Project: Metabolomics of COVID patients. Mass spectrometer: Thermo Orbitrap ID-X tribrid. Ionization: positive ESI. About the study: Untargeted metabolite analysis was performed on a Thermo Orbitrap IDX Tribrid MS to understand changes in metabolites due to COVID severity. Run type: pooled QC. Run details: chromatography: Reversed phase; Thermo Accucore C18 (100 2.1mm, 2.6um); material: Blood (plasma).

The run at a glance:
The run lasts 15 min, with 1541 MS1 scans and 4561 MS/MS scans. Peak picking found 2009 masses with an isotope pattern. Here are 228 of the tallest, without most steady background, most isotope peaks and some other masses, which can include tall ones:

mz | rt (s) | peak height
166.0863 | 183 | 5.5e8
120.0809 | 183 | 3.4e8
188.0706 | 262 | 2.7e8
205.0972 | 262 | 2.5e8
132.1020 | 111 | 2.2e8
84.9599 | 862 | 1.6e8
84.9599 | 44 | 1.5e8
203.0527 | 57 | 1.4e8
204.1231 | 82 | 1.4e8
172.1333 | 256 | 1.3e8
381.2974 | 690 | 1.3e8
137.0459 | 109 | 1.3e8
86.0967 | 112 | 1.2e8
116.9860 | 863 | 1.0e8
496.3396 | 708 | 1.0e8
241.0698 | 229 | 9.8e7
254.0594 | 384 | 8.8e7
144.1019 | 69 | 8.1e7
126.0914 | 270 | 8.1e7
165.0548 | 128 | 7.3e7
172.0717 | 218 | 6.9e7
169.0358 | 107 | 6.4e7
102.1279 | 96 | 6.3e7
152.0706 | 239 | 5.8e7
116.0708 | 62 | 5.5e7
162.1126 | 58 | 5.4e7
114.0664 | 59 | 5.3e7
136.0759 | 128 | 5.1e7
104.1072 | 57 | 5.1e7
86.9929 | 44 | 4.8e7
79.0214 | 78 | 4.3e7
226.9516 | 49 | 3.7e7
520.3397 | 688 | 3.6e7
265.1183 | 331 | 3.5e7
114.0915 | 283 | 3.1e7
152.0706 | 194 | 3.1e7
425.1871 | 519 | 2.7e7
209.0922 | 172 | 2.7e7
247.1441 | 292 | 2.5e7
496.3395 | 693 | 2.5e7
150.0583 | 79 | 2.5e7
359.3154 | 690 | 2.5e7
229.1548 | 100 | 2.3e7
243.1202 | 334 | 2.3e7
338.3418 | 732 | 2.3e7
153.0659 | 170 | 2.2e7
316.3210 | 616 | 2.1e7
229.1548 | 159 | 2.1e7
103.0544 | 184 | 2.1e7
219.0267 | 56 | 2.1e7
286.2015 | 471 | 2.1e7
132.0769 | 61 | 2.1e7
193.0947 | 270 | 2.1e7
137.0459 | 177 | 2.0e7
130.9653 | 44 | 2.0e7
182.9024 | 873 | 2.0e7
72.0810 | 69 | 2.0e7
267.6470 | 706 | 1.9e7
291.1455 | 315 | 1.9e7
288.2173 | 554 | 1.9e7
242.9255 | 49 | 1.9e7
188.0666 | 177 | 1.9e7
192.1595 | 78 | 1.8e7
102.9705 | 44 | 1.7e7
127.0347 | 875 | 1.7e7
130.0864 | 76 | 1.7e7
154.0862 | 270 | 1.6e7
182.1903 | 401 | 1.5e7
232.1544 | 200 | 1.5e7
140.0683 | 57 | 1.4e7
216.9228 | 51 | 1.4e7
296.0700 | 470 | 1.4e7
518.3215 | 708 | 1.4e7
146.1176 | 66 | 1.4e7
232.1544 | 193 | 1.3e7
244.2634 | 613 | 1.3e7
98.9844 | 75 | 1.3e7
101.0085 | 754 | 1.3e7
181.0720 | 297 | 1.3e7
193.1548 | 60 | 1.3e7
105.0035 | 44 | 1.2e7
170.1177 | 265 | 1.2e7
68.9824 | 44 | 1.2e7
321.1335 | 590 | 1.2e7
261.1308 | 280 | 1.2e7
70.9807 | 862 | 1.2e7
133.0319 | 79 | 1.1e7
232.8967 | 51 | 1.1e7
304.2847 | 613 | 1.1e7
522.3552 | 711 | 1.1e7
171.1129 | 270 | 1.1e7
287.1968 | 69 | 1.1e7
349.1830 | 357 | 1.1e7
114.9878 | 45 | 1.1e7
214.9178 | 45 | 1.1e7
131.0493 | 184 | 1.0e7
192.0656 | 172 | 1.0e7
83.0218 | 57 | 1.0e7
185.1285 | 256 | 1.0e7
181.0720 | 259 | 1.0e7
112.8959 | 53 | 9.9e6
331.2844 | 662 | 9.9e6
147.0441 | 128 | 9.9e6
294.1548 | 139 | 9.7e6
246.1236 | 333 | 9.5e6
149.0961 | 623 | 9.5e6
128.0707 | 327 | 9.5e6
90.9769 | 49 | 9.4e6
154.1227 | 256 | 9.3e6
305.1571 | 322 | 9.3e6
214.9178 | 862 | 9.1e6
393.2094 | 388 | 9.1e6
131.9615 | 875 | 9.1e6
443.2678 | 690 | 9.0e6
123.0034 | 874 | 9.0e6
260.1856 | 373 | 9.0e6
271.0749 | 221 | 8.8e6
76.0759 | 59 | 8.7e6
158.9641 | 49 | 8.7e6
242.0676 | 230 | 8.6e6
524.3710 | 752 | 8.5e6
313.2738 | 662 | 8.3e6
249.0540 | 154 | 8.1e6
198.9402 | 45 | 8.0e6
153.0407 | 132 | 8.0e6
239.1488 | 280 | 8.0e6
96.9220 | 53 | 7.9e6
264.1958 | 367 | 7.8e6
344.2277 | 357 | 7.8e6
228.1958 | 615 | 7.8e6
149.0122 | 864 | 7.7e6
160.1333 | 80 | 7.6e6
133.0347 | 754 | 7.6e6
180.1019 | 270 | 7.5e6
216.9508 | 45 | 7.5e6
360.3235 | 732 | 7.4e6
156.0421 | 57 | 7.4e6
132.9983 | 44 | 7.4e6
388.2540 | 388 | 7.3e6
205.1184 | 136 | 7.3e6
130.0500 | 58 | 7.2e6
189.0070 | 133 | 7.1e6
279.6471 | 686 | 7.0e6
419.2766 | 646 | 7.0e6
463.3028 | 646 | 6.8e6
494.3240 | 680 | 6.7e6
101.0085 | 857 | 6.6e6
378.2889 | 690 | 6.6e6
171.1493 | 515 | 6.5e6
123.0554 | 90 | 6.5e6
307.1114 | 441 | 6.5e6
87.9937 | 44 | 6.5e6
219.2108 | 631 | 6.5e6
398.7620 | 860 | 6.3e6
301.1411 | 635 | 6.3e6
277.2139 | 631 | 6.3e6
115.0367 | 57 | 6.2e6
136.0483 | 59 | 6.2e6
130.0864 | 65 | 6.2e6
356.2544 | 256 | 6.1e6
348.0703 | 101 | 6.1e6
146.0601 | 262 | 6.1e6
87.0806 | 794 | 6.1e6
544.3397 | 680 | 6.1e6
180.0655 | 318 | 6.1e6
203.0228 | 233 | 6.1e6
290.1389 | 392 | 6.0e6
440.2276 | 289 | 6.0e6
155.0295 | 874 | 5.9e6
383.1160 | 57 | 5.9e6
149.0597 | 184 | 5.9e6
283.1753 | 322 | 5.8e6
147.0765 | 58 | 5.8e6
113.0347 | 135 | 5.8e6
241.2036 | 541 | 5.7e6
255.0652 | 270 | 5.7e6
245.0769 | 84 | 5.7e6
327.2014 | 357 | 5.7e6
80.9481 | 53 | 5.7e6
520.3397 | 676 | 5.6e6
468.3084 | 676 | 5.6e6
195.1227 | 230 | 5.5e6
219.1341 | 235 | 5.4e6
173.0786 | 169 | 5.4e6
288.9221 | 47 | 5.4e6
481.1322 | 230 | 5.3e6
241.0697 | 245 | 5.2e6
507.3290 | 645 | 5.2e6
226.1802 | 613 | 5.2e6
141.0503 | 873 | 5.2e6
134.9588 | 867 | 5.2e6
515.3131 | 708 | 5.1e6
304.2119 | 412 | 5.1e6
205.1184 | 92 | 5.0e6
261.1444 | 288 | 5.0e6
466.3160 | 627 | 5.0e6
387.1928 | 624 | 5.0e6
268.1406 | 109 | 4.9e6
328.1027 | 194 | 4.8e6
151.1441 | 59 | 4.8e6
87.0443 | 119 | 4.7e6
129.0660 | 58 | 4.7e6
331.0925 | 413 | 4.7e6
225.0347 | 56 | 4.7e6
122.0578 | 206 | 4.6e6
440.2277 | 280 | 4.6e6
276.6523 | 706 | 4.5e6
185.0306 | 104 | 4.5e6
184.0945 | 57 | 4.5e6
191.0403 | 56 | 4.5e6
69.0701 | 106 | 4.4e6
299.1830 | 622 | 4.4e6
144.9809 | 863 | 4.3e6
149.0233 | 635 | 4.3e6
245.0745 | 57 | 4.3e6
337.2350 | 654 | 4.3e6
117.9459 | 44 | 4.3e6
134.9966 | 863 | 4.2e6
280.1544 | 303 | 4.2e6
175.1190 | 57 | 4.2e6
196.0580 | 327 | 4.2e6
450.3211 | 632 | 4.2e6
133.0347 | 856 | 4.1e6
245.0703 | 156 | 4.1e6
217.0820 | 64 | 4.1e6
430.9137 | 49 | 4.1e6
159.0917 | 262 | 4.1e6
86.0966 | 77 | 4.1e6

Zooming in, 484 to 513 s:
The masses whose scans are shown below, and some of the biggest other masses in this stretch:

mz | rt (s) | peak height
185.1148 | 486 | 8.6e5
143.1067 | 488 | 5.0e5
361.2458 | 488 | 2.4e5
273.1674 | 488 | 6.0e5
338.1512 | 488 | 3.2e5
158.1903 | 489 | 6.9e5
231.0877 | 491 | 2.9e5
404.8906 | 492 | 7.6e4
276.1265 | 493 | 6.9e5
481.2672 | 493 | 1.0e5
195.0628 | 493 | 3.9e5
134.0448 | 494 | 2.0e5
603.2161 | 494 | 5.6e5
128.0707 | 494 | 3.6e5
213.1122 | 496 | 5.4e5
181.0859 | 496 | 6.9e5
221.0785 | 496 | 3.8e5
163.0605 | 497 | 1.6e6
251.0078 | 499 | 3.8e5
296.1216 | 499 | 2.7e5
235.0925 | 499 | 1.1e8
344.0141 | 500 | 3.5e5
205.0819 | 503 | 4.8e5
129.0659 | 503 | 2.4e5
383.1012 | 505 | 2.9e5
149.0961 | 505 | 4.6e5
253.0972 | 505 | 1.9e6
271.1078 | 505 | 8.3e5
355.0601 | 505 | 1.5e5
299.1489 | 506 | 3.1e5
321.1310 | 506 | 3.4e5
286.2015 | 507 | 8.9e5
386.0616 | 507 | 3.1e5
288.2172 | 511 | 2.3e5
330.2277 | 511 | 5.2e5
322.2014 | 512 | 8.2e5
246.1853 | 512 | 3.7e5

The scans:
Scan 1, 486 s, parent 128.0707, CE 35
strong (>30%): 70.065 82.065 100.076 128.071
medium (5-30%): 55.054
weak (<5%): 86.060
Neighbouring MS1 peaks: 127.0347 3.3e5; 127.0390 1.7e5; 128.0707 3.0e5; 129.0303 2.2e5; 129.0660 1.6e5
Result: The ion is C6H10NO2+.
Fragment ions:
- 55.054 = C4H7+ loss of C2H3NO2
- 70.065 = C4H8N+ loss of C2H2O2
- 82.065 = C5H8N+ loss of CH2O2
- 86.060 = C4H8NO+ loss of C2H2O
- 100.076 = C5H10NO+ loss of CO
- 128.071 = C6H10NO2+ precursor
Chance of each structure for C6H9NO2 [M+H]+:
- 5,6,7,7a-tetrahydro-3H-pyrrolo[1,2-c][1,3]oxazol-1-one, O=C1OCN2CCCC12: 21%
- not listed: 79%

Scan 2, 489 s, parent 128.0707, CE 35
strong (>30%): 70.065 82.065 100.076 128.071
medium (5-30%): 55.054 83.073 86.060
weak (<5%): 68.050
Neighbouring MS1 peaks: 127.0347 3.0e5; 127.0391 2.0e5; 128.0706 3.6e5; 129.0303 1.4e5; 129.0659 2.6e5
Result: The ion is C6H10NO2+.
Fragment ions:
- 55.054 = C4H7+ loss of C2H3NO2
- 68.050 = C4H6N+ loss of C2H4O2
- 70.065 = C4H8N+ loss of C2H2O2
- 82.065 = C5H8N+ loss of CH2O2
- 86.060 = C4H8NO+ loss of C2H2O
- 100.076 = C5H10NO+ loss of CO
- 128.071 = C6H10NO2+ precursor
Chance of each structure for C6H9NO2 [M+H]+:
- 5,6,7,7a-tetrahydro-3H-pyrrolo[1,2-c][1,3]oxazol-1-one, O=C1OCN2CCCC12: 21%
- not listed: 79%

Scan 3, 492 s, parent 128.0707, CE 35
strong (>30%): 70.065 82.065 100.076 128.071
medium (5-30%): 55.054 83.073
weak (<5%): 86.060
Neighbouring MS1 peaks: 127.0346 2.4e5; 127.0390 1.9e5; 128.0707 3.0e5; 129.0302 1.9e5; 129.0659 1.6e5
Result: The ion is C6H10NO2+.
Fragment ions:
- 55.054 = C4H7+ loss of C2H3NO2
- 70.065 = C4H8N+ loss of C2H2O2
- 82.065 = C5H8N+ loss of CH2O2
- 86.060 = C4H8NO+ loss of C2H2O
- 100.076 = C5H10NO+ loss of CO
- 128.071 = C6H10NO2+ precursor
Chance of each structure for C6H9NO2 [M+H]+:
- 5,6,7,7a-tetrahydro-3H-pyrrolo[1,2-c][1,3]oxazol-1-one, O=C1OCN2CCCC12: 21%
- not listed: 79%

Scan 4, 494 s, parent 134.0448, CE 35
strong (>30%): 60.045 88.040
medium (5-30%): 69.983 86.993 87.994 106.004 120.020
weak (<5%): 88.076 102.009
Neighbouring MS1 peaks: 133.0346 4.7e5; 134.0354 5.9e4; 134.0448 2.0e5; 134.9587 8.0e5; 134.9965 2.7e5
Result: [M+H]+ of C4H7NO4, probably Iminodiacetic acid, O=C(O)CNCC(=O)O.
Fragment ions:
- 60.045 = C2H6NO+ loss of C2H2O3
- 88.040 = C3H6NO2+ loss of CH2O2
Chance of each structure for C4H7NO4 [M+H]+:
- Iminodiacetic acid, O=C(O)CNCC(=O)O: 79%
- not listed: 21%

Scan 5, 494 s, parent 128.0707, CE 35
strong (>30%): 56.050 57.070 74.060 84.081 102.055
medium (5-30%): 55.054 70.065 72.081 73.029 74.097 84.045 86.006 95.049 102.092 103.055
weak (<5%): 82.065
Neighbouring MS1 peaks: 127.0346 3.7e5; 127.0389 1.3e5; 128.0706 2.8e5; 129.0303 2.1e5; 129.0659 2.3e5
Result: The ion is C6H10NO2+.
Fragment ions:
- 55.054 = C4H7+ loss of C2H3NO2
- 56.050 = C3H6N+ loss of C3H4O2
- 57.070 = C4H9+ loss of C2HNO2
- 70.065 = C4H8N+ loss of C2H2O2
- 72.081 = C4H10N+ loss of C2O2
- 73.029 = C3H5O2+ loss of C3H5N
- 74.060 = C3H8NO+ loss of C3H2O
- 82.065 = C5H8N+ loss of CH2O2
- 84.045 = C4H6NO+ loss of C2H4O
- 84.081 = C5H10N+ loss of CO2
- 102.055 = C4H8NO2+ loss of C2H2

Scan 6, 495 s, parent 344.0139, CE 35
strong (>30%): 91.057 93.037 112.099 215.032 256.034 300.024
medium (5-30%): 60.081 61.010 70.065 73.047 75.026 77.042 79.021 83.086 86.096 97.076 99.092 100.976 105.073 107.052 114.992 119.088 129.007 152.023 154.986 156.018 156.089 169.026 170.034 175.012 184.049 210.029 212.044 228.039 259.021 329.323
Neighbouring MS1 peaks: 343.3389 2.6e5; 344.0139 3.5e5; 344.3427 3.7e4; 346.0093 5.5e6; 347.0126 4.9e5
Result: Mass differences fit CO2 to 300.024. Fragments with one fitting formula: 99.092 C5H11N2+, 97.076 C5H9N2+, 86.096 C5H12N+, 83.086 C6H11+, 70.065 C4H8N+, 60.081 C3H10N+.

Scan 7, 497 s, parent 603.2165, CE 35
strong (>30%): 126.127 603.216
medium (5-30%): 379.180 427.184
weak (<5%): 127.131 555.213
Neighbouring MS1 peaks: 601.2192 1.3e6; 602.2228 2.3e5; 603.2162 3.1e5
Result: Mass differences fit C6H8O6 to 427.184. Fragments with one fitting formula: 126.127 C8H16N+.

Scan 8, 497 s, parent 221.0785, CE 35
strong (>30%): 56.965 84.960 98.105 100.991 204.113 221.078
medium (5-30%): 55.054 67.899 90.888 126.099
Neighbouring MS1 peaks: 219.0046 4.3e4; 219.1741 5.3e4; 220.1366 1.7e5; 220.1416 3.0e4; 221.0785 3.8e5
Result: Best ion formula, uncertain: C10H14NaO4+. Another ion of the same compound would help confirm this. Much of the strong signal is not assigned to this ion.

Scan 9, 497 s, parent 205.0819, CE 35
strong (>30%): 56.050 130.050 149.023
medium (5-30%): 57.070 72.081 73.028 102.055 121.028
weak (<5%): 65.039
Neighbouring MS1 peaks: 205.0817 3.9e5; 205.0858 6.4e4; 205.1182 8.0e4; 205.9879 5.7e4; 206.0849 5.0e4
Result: Ion C7H13N2O5+, likely [M+H]+ of C7H12N2O5; structure open. Class: Carboxylic acids and derivatives.
Fragment ions:
- 56.050 = C3H6N+ loss of C4H7NO5
- 57.070 = C4H9+ loss of C3H4N2O5
- 65.039 = C5H5+ loss of C2H8N2O5
- 72.081 = C4H10N+ loss of C3H3NO5
- 73.028 = C3H5O2+ loss of C4H8N2O3
- 102.055 = C4H8NO2+ loss of C3H5NO3
- 130.050 = C5H8NO3+ loss of C2H5NO2
Chance of each structure for C7H12N2O5 [M+H]+:
- O=CN(CCNCC(=O)O)CC(=O)O (in silico): 18%
- glycyl-glutamate, NCC(=O)NC(CCC(=O)O)C(=O)O: 4%
- not listed: 78%

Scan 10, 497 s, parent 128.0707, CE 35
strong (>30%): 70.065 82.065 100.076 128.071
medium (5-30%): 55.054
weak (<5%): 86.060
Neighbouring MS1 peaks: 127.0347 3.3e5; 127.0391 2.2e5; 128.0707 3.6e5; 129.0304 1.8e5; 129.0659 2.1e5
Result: The ion is C6H10NO2+.
Fragment ions:
- 55.054 = C4H7+ loss of C2H3NO2
- 70.065 = C4H8N+ loss of C2H2O2
- 82.065 = C5H8N+ loss of CH2O2
- 86.060 = C4H8NO+ loss of C2H2O
- 100.076 = C5H10NO+ loss of CO
- 128.071 = C6H10NO2+ precursor
Chance of each structure for C6H9NO2 [M+H]+:
- 5,6,7,7a-tetrahydro-3H-pyrrolo[1,2-c][1,3]oxazol-1-one, O=C1OCN2CCCC12: 21%
- not listed: 79%

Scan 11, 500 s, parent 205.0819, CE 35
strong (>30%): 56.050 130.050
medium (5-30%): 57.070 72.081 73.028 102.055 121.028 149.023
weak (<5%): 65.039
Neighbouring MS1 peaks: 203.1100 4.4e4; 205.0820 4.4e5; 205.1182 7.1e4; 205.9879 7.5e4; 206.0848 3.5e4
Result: Ion C7H13N2O5+, likely [M+H]+ of C7H12N2O5; structure open. Class: Carboxylic acids and derivatives.
Fragment ions:
- 56.050 = C3H6N+ loss of C4H7NO5
- 57.070 = C4H9+ loss of C3H4N2O5
- 65.039 = C5H5+ loss of C2H8N2O5
- 72.081 = C4H10N+ loss of C3H3NO5
- 73.028 = C3H5O2+ loss of C4H8N2O3
- 102.055 = C4H8NO2+ loss of C3H5NO3
- 130.050 = C5H8NO3+ loss of C2H5NO2
Chance of each structure for C7H12N2O5 [M+H]+:
- O=CN(CCNCC(=O)O)CC(=O)O (in silico): 18%
- glycyl-glutamate, NCC(=O)NC(CCC(=O)O)C(=O)O: 4%
- not listed: 78%

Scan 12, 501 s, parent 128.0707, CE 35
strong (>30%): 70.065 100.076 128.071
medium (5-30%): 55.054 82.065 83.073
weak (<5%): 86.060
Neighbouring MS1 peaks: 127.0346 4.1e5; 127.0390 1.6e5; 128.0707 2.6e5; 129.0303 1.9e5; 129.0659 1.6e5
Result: The ion is C6H10NO2+.
Fragment ions:
- 55.054 = C4H7+ loss of C2H3NO2
- 70.065 = C4H8N+ loss of C2H2O2
- 82.065 = C5H8N+ loss of CH2O2
- 86.060 = C4H8NO+ loss of C2H2O
- 100.076 = C5H10NO+ loss of CO
- 128.071 = C6H10NO2+ precursor
Chance of each structure for C6H9NO2 [M+H]+:
- 5,6,7,7a-tetrahydro-3H-pyrrolo[1,2-c][1,3]oxazol-1-one, O=C1OCN2CCCC12: 21%
- not listed: 79%

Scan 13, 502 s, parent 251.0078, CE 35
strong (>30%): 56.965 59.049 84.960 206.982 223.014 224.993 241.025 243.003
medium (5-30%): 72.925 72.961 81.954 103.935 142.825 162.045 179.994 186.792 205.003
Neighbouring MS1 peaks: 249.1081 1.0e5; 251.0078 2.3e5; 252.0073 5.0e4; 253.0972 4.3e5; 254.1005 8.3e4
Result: Mass differences fit CO to 223.014, CH2O2 to 205.003. Fragments with one fitting formula: 59.049 C3H7O+.

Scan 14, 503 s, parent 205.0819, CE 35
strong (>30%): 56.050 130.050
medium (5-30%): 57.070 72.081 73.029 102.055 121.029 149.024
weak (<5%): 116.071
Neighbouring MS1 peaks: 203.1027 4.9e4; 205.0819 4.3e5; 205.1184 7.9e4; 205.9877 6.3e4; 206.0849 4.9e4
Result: Ion C7H13N2O5+, likely [M+H]+ of C7H12N2O5; structure open.
Fragment ions:
- 56.050 = C3H6N+ loss of C4H7NO5
- 57.070 = C4H9+ loss of C3H4N2O5
- 72.081 = C4H10N+ loss of C3H3NO5
- 73.029 = C3H5O2+ loss of C4H8N2O3
- 102.055 = C4H8NO2+ loss of C3H5NO3
- 116.071 = C5H10NO2+ loss of C2H3NO3
- 130.050 = C5H8NO3+ loss of C2H5NO2
Chance of each structure for C7H12N2O5 [M+H]+:
- O=CN(CCNCC(=O)O)CC(=O)O (in silico): 18%
- glycyl-glutamate, NCC(=O)NC(CCC(=O)O)C(=O)O: 4%
- not listed: 78%

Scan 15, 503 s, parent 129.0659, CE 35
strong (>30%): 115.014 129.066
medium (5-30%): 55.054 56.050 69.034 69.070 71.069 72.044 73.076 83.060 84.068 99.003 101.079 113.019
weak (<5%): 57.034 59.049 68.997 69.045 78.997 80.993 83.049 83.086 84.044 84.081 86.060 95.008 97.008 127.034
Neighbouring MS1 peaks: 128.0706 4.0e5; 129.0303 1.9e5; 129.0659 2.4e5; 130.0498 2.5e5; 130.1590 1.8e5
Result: The ion is C5H9N2O2+. The spectrum may be mixed.

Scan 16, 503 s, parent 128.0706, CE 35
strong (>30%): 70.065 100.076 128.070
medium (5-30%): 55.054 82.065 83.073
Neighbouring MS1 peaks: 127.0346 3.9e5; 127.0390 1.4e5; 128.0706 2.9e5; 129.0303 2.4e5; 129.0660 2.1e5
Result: The ion is C6H10NO2+.
Fragment ions:
- 55.054 = C4H7+ loss of C2H3NO2
- 70.065 = C4H8N+ loss of C2H2O2
- 82.065 = C5H8N+ loss of CH2O2
- 100.076 = C5H10NO+ loss of CO
- 128.070 = C6H10NO2+ precursor
Chance of each structure for C6H9NO2 [M+H]+:
- 5,6,7,7a-tetrahydro-3H-pyrrolo[1,2-c][1,3]oxazol-1-one, O=C1OCN2CCCC12: 21%
- not listed: 79%

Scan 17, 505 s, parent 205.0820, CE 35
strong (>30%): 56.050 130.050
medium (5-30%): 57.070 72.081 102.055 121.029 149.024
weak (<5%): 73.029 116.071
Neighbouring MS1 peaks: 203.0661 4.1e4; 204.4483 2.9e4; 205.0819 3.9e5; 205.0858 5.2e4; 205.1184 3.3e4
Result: Ion C7H13N2O5+, likely [M+H]+ of C7H12N2O5; structure open.
Fragment ions:
- 56.050 = C3H6N+ loss of C4H7NO5
- 57.070 = C4H9+ loss of C3H4N2O5
- 72.081 = C4H10N+ loss of C3H3NO5
- 73.029 = C3H5O2+ loss of C4H8N2O3
- 102.055 = C4H8NO2+ loss of C3H5NO3
- 116.071 = C5H10NO2+ loss of C2H3NO3
- 130.050 = C5H8NO3+ loss of C2H5NO2
Chance of each structure for C7H12N2O5 [M+H]+:
- O=CN(CCNCC(=O)O)CC(=O)O (in silico): 18%
- glycyl-glutamate, NCC(=O)NC(CCC(=O)O)C(=O)O: 4%
- not listed: 78%

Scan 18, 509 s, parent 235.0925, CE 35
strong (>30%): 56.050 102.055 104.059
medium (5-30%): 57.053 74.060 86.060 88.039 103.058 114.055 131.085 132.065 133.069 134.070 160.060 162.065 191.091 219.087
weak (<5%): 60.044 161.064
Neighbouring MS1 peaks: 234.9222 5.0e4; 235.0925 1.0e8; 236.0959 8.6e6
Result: [M+H]+ of C8H14N2O6; best candidate, uncertain: Ethylenediaminetriacetic acid, O=C(O)CNCCN(CC(=O)O)CC(=O)O.
Fragment ions:
- 56.050 = C3H6N+ loss of C5H9NO6
- 60.044 = C2H6NO+ loss of C6H9NO5
- 74.060 = C3H8NO+ loss of C5H7NO5
- 86.060 = C4H8NO+ loss of C4H7NO5
- 88.039 = C3H6NO2+ loss of C5H9NO4
- 102.055 = C4H8NO2+ loss of C4H7NO4
- 114.055 = C5H8NO2+ loss of C3H7NO4
- 132.065 = C5H10NO3+ loss of C3H5NO3
- 160.060 = C6H10NO4+ loss of C2H5NO2
Chance of each structure for C8H14N2O6 [M+H]+:
- Ethylenediaminetriacetic acid, O=C(O)CNCCN(CC(=O)O)CC(=O)O: 61%
- not listed: 39%

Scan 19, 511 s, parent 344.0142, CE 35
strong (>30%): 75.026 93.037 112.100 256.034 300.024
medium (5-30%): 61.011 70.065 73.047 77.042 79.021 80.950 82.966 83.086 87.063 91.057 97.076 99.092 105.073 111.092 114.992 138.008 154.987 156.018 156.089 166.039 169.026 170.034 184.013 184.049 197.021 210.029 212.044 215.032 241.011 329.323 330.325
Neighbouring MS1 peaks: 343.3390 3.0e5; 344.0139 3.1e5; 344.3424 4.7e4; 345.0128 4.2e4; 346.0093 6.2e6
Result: Mass differences fit CO2 to 300.024. Fragments with one fitting formula: 111.092 C6H11N2+, 99.092 C5H11N2+, 97.076 C5H9N2+, 83.086 C6H11+, 70.065 C4H8N+. The spectrum may be mixed.

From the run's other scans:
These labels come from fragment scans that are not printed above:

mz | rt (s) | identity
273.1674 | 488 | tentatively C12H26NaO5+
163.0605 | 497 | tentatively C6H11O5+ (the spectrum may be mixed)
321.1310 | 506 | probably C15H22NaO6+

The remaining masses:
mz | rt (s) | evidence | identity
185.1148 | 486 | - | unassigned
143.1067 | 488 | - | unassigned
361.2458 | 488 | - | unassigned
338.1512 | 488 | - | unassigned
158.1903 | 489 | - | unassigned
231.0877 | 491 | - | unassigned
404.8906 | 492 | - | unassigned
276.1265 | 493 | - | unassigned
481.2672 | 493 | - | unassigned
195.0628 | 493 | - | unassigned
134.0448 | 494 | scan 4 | likely Iminodiacetic acid, C4H7NO4 [M+H]+
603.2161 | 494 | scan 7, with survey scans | probably an isotope peak of 601.2192
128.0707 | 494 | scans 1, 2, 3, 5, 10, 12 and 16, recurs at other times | C6H10NO2+ (perhaps background, or a peak's tail)
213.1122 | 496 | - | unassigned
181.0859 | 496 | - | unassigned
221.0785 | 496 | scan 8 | tentatively C10H14NaO4+ (the spectrum may be mixed)
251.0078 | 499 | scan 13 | unassigned
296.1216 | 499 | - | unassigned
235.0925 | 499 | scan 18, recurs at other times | tentatively Ethylenediaminetriacetic acid, C8H14N2O6 [M+H]+ (perhaps background, or a peak's tail)
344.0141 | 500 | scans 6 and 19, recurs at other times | unassigned (perhaps background, or a peak's tail)
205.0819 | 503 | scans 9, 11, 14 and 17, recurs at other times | probably C7H12N2O5 [M+H]+ (perhaps background, or a peak's tail)
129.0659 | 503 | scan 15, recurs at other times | probably C5H9N2O2+ (the spectrum may be mixed) (perhaps background, or a peak's tail)
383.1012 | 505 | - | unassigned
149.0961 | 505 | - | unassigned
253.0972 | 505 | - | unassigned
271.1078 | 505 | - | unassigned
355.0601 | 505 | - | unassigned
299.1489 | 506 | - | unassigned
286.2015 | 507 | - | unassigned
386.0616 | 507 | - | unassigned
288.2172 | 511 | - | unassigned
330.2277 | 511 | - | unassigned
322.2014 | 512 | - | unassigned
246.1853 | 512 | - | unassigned